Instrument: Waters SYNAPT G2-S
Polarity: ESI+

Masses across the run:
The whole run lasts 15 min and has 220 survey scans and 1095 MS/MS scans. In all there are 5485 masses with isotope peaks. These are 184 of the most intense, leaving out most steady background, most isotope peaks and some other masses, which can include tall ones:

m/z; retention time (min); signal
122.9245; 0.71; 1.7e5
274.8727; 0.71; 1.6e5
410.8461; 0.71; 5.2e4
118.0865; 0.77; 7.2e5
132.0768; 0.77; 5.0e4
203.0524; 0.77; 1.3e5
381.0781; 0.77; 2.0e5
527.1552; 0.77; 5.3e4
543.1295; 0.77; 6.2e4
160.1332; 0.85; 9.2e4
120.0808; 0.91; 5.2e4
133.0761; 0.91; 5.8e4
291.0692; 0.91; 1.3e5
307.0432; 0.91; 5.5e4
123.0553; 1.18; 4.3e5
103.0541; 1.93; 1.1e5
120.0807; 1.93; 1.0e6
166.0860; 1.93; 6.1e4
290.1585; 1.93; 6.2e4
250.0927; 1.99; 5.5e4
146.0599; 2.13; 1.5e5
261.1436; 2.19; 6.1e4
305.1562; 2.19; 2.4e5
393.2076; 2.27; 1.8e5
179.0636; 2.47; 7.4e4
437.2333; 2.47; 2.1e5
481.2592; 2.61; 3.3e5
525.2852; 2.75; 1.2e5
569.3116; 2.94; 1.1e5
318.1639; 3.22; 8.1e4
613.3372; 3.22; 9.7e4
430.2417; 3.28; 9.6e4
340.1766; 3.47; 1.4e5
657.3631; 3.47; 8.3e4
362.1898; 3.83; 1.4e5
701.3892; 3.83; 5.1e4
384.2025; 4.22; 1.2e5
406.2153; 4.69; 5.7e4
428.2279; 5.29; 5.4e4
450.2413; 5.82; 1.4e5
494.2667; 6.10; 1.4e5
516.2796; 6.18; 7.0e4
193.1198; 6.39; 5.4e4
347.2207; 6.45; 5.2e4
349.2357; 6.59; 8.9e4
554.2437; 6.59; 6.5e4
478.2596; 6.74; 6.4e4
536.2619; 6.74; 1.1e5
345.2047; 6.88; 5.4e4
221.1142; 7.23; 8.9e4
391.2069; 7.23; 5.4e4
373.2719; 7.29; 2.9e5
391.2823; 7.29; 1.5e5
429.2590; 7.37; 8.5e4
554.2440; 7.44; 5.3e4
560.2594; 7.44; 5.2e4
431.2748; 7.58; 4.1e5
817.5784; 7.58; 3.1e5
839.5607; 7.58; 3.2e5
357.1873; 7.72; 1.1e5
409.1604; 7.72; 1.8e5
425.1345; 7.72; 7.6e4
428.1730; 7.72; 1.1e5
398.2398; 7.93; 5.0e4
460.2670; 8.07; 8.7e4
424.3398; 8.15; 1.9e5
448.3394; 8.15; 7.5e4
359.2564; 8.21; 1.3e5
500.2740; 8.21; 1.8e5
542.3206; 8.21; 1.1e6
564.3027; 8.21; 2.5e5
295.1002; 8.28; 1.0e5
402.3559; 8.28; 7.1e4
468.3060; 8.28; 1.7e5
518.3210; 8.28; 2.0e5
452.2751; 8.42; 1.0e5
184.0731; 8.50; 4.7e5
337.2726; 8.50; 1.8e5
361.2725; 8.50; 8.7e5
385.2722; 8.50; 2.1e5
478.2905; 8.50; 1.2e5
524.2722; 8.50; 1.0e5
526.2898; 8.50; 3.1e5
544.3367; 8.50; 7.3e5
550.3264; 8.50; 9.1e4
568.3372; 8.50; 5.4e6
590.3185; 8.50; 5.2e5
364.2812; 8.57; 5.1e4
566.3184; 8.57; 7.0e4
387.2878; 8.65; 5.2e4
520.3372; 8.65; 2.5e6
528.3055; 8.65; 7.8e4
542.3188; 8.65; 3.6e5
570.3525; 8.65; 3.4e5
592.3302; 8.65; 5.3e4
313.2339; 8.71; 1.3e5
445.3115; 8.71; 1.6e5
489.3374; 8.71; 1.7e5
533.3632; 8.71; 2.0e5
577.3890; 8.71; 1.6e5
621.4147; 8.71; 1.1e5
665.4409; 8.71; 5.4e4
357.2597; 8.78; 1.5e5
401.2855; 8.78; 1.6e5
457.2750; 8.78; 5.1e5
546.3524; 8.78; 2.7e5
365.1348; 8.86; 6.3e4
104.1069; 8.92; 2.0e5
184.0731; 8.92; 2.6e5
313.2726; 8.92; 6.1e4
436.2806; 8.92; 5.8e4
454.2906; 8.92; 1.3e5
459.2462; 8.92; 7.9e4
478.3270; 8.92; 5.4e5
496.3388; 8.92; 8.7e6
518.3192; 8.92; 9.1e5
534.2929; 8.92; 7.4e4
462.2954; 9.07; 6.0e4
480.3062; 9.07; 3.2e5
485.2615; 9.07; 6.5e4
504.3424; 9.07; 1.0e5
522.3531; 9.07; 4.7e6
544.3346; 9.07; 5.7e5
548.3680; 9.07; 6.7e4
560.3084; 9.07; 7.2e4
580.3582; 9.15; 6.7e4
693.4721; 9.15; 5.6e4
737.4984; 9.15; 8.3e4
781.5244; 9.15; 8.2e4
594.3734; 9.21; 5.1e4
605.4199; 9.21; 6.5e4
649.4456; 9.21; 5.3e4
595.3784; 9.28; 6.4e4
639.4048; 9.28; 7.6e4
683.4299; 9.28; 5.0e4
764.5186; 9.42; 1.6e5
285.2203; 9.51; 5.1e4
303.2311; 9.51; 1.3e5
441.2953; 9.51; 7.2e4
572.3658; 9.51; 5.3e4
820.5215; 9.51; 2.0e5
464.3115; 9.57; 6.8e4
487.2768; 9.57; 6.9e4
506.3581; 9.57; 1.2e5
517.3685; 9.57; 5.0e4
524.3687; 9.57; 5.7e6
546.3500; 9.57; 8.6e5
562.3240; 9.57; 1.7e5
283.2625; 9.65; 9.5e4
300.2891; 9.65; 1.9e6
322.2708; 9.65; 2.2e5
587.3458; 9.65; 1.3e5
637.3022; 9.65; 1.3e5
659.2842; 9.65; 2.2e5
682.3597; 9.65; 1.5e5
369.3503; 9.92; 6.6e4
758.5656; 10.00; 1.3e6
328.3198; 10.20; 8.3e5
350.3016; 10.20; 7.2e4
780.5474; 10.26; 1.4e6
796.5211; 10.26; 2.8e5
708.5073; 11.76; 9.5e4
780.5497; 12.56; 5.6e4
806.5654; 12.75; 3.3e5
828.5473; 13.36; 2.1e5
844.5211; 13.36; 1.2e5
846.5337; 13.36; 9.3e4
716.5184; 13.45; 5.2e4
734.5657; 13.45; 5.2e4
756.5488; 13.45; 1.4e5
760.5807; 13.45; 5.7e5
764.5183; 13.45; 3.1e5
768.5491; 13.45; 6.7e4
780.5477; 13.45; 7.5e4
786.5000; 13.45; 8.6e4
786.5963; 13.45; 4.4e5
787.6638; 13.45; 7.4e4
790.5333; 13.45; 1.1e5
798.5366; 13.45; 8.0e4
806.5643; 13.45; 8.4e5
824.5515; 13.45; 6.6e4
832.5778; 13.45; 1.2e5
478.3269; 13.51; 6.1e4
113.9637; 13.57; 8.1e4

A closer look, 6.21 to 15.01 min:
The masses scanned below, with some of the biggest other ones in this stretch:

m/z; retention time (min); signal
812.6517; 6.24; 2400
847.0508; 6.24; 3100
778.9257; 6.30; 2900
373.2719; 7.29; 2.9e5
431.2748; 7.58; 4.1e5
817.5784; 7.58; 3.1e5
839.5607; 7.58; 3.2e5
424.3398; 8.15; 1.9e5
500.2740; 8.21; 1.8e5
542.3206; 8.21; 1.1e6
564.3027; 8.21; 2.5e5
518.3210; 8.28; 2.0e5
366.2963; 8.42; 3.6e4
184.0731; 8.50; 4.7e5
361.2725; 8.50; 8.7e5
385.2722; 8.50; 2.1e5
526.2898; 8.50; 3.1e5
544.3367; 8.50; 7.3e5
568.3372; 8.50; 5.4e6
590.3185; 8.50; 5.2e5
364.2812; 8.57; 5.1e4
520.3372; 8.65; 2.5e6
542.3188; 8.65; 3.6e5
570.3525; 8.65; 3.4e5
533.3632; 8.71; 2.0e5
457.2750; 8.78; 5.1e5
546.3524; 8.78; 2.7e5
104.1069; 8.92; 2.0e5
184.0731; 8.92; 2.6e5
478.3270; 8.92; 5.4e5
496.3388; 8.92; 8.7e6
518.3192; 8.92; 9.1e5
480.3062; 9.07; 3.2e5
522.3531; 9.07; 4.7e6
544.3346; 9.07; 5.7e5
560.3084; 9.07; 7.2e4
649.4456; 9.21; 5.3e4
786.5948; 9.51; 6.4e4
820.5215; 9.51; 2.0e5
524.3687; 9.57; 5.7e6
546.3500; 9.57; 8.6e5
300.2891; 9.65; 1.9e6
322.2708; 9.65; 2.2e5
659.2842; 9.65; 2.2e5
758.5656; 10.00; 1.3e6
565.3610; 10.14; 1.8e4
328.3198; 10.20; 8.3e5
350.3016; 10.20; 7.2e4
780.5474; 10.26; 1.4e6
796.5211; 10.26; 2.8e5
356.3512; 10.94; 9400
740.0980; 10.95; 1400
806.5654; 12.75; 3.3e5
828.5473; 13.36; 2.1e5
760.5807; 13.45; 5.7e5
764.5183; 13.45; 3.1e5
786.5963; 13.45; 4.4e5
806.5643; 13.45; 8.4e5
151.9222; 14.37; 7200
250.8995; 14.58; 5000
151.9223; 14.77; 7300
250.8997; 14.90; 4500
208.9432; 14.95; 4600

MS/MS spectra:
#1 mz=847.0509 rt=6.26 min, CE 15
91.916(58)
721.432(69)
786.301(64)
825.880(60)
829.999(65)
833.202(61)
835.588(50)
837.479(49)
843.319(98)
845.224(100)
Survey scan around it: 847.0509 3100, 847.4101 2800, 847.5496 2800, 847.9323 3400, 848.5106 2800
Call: No formula scored well. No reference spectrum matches. The spectrum may be mixed.

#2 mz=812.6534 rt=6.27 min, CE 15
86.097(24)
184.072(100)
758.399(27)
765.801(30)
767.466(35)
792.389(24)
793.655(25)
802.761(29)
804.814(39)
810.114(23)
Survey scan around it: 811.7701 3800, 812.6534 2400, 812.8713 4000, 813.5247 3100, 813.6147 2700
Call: No formula scored well. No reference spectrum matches. The spectrum may be mixed.

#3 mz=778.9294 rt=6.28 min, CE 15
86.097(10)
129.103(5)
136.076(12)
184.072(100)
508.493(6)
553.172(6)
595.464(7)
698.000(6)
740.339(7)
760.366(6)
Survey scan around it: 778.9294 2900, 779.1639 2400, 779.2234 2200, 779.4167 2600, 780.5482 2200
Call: No formula scored well. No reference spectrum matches. The spectrum may be mixed.

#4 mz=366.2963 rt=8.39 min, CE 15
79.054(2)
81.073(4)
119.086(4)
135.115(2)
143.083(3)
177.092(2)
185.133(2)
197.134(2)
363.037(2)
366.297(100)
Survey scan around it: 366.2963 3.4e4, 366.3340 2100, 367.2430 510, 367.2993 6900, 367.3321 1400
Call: No formula scored well. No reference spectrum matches.

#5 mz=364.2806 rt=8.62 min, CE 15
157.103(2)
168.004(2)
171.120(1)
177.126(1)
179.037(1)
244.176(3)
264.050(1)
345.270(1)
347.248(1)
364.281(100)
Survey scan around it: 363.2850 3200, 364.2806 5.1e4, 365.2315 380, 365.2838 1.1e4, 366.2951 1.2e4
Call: No formula scored well. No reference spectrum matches.

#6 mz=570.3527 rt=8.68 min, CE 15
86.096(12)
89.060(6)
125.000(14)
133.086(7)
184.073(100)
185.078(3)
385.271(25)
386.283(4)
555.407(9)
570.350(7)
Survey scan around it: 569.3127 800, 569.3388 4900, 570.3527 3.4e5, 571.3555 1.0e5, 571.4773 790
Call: Composition C30H53NO7P+; not identified further. Class: Glycerophospholipids.
Assigned peaks: 86.096: C5H12N+ | 125.000: C2H6O4P+ | 184.073: C5H15NO4P+ | 385.271: C18H42O6P+ (loss of C12H11NO) | 570.350: precursor

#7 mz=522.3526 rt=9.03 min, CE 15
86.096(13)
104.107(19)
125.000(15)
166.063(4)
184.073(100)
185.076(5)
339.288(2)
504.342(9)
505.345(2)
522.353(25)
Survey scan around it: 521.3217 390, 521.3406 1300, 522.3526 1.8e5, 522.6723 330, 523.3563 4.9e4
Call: LPC 18:1, C26H52NO7P, [M+H]+; lysophosphatidylcholine by its class-specific fragments. The chain is known only by its carbons and double bonds.
Assigned peaks: 86.096: C5H12N+ | 104.107: C5H14NO+ | 125.000: C2H6O4P+ | 166.063: C5H13NO3P+ | 184.073: C5H15NO4P+ | 522.353: precursor

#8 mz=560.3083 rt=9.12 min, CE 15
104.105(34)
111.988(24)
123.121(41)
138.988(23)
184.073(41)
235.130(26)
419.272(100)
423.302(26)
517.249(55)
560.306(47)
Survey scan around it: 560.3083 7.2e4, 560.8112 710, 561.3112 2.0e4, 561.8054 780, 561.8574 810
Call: Appears at about the same time as scan 7, and together they fit one molecule, C26H52NO7P, as [M+H]+ there and [M+K]+ here. That would make the ion C26H52KNO7P+.

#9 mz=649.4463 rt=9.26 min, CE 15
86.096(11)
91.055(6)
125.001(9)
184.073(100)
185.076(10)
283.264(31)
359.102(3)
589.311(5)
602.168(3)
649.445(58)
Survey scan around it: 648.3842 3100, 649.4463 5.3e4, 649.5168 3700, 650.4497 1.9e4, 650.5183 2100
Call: No formula scored well. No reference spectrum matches.

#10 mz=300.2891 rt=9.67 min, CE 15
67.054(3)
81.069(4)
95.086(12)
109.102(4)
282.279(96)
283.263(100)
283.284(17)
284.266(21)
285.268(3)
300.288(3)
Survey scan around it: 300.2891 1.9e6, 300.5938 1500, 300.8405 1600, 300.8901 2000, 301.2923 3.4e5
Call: [M+H]+ of C18H37NO2; probably Palmitoylethanolamide, CCCCCCCCCCCCCCCC(=O)NCCO or a near isomer.
Possible structures for C18H37NO2 [M+H]+ (probability): Palmitoylethanolamide, CCCCCCCCCCCCCCCC(=O)NCCO (0.42) | N-(3-hydroxypropyl)pentadecanamide, CCCCCCCCCCCCCCC(=O)NCCCO (0.04) | something else (0.54)
Assigned peaks: 95.086: C7H11+ | 282.279: C18H36NO+ (loss of H2O) | 283.263: C18H35O2+ (loss of NH3) | 300.288: precursor

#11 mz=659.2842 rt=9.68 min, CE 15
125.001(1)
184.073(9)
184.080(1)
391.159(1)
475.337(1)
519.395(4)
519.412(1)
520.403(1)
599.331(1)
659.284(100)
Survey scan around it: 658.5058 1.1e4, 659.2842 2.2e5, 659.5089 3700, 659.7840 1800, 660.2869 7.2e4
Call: No formula scored well. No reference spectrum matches.

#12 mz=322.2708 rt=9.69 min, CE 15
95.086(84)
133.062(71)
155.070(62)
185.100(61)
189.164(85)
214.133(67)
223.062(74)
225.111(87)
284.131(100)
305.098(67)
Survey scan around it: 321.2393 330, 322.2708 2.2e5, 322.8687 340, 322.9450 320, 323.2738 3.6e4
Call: Comes out with scan 10, and together they fit one molecule, C18H37NO2, as [M+H]+ there and [M+Na]+ here. That would make the ion C18H37NNaO2+.

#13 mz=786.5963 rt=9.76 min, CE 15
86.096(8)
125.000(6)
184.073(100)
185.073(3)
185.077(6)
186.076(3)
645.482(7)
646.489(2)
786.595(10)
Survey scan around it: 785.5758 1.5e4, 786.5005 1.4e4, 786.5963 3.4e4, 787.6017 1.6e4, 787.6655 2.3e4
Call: PC 36:2, C44H84NO8P, [M+H]+; phosphatidylcholine by its class-specific fragments.
Assigned peaks: 86.096: C5H12N+ | 125.000: C2H6O4P+ | 184.073: C5H15NO4P+ | 786.595: precursor

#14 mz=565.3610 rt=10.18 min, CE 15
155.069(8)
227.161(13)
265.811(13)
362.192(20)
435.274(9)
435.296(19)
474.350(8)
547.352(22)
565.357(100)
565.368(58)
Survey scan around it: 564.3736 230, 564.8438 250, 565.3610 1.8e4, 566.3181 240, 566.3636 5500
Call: Losses from the precursor: H2O to 547.352. No formula scored well. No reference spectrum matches.

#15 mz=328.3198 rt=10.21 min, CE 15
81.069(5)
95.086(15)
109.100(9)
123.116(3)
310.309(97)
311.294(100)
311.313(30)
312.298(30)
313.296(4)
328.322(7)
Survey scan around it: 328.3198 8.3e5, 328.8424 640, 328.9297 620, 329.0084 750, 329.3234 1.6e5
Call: [M+H]+ of C20H41NO2; a weak lead is NAE 18:0, CCCCCCCCCCCCCCCCCC(=O)NCCO or something close to it. Class: Organonitrogen compounds.
Assigned peaks: 81.069: C6H9+ | 95.086: C7H11+ | 109.100: C8H13+ | 310.309: C20H40NO+ (loss of H2O) | 311.294: C20H39O2+ (loss of NH3) | 328.322: precursor

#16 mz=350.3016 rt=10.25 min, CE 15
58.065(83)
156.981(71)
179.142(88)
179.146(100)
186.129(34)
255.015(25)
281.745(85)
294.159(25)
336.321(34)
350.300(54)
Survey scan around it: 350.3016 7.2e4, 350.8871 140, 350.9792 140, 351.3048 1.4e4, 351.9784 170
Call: Appears at about the same time as scan 15, and together they fit one molecule, C20H41NO2, as [M+H]+ there and [M+Na]+ here. The ion is then C20H41NNaO2+.

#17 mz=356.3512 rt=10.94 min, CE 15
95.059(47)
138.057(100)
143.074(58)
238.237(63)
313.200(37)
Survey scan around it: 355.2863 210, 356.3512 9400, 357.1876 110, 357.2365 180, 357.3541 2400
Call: Ion formula probably C22H46NO2+. Much of the strong signal is not assigned to this ion.

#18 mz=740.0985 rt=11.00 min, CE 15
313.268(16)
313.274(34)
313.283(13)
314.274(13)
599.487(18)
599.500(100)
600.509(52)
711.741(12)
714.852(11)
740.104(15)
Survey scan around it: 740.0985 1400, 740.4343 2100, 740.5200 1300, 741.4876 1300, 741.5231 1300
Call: No formula scored well. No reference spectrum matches. The spectrum may be mixed.

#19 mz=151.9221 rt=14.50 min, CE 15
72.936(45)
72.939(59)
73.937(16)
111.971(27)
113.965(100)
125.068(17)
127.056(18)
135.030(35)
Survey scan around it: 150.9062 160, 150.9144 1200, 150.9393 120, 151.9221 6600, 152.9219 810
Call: Reads as inorganic or metal-containing ion. This scan alone may not settle the call.

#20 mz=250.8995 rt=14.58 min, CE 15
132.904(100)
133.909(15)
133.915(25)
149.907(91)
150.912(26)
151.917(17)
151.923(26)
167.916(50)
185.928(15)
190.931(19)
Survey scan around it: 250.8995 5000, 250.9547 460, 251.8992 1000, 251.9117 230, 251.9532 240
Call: Reads as inorganic or metal-containing ion.

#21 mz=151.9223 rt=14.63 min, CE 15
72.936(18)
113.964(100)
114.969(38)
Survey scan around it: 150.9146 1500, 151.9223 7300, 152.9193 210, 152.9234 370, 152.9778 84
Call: Reads as inorganic or metal-containing ion.

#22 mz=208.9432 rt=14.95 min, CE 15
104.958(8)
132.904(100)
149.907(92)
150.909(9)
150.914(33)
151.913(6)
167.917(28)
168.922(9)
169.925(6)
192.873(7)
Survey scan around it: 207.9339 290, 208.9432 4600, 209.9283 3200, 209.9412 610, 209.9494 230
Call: Reads as inorganic or metal-containing ion.

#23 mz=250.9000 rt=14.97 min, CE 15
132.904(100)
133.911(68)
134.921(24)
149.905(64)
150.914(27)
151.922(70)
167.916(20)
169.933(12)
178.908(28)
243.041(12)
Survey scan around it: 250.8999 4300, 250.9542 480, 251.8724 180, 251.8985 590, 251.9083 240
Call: Reads as inorganic or metal-containing ion. This scan alone may not settle the call.

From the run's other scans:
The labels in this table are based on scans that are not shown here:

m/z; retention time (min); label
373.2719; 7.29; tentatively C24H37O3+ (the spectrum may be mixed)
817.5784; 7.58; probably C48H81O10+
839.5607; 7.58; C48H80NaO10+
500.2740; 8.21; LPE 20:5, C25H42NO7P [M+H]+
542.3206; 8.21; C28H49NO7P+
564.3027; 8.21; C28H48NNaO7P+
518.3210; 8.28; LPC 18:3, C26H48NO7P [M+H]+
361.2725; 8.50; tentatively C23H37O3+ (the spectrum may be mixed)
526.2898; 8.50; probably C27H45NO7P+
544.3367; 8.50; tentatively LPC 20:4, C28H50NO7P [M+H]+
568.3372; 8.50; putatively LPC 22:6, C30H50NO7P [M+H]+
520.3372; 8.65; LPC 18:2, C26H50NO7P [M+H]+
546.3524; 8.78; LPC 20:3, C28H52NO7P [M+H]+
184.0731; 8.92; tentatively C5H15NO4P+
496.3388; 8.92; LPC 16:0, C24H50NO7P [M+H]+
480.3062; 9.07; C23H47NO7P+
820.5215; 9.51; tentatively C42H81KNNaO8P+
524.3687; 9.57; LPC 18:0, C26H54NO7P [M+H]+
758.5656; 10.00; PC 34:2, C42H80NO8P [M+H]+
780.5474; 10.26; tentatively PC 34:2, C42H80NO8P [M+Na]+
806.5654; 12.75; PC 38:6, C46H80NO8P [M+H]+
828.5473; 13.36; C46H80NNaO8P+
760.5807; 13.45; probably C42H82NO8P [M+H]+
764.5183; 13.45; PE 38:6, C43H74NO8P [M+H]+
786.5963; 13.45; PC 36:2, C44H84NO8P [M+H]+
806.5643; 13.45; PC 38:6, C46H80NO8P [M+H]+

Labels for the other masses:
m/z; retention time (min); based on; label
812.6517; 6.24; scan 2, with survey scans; probably an isotope peak of 812.3110
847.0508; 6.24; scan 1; unlabelled
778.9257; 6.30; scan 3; unlabelled
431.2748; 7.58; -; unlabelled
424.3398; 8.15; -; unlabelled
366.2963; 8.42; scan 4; unlabelled
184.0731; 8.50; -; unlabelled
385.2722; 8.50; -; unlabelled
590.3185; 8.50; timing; probably [M+Na]+ of the molecule that gives 568.3372 (putatively LPC 22:6)
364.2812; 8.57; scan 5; unlabelled
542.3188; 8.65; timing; probably [M+Na]+ of the molecule that gives 520.3372 (LPC 18:2)
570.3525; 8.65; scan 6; C30H53NO7P+
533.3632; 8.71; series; probably a PEG-type polymer or detergent, one of a series with steps of C2H4O
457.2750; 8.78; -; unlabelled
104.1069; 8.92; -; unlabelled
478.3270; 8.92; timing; probably [M+H-H2O]+ of the molecule that gives 496.3388 (LPC 16:0)
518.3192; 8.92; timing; probably [M+Na]+ of the molecule that gives 496.3388 (LPC 16:0)
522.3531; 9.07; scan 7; LPC 18:1, C26H52NO7P [M+H]+
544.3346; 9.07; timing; probably [M+Na]+ of the molecule that gives 522.3531 (LPC 18:1)
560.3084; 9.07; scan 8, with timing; probably [M+K]+ of the molecule that gives 522.3531 (LPC 18:1)
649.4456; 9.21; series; probably a PEG-type polymer or detergent, one of a series with steps of C2H4O
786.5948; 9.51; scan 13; PC 36:2, C44H84NO8P [M+H]+
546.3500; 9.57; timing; probably [M+Na]+ of the molecule that gives 524.3687 (LPC 18:0)
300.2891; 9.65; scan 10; likely Palmitoylethanolamide or an isomer, C18H37NO2 [M+H]+
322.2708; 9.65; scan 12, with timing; probably [M+Na]+ of the molecule that gives 300.2891 (likely Palmitoylethanolamide or an isomer)
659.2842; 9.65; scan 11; unlabelled
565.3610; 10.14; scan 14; unlabelled
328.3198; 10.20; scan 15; tentatively NAE 18:0 or an isomer, C20H41NO2 [M+H]+
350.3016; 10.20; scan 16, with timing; probably [M+Na]+ of the molecule that gives 328.3198 (tentatively NAE 18:0 or an isomer)
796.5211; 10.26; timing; probably [M+K]+ of the molecule that gives 780.5474 (tentatively PC 34:2)
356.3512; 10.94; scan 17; tentatively C22H46NO2+ (the spectrum may be mixed)
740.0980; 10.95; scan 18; unlabelled
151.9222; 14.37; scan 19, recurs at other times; probably an inorganic or metal-containing ion (perhaps background, or a peak's tail)
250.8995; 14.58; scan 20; probably an inorganic or metal-containing ion
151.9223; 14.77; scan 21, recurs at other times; probably an inorganic or metal-containing ion (perhaps background, or a peak's tail)
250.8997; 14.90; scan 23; probably an inorganic or metal-containing ion
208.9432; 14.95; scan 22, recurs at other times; probably an inorganic or metal-containing ion (perhaps background, or a peak's tail)

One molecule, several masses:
- At 8.50 min, 2 masses probably come from one molecule, putatively LPC 22:6 (C30H50NO7P): 568.3372 [M+H]+ and 590.3185 [M+Na]+.
- At 8.65 min, 2 masses probably come from one molecule, LPC 18:2 (C26H50NO7P): 520.3372 [M+H]+ and 542.3188 [M+Na]+.
- At 8.92 min, 3 masses probably come from one molecule, LPC 16:0 (C24H50NO7P): 496.3388 [M+H]+, 518.3192 [M+Na]+ and 478.3270 [M+H-H2O]+.
- At 9.07 min, 3 masses probably come from one molecule, LPC 18:1 (C26H52NO7P): 522.3531 [M+H]+, 544.3346 [M+Na]+ and 560.3084 [M+K]+.
- At 9.57 min, 2 masses probably come from one molecule, LPC 18:0 (C26H54NO7P): 524.3687 [M+H]+ and 546.3500 [M+Na]+.
- At 9.65 min, 2 masses probably come from one molecule, likely Palmitoylethanolamide or an isomer (C18H37NO2): 300.2891 [M+H]+ and 322.2708 [M+Na]+.
- At 10.20 min, 2 masses probably come from one molecule, tentatively NAE 18:0 or an isomer (C20H41NO2): 328.3198 [M+H]+ and 350.3016 [M+Na]+.
- At 10.26 min, 2 masses probably come from one molecule, tentatively PC 34:2 (C42H80NO8P): 780.5474 [M+Na]+ and 796.5211 [M+K]+.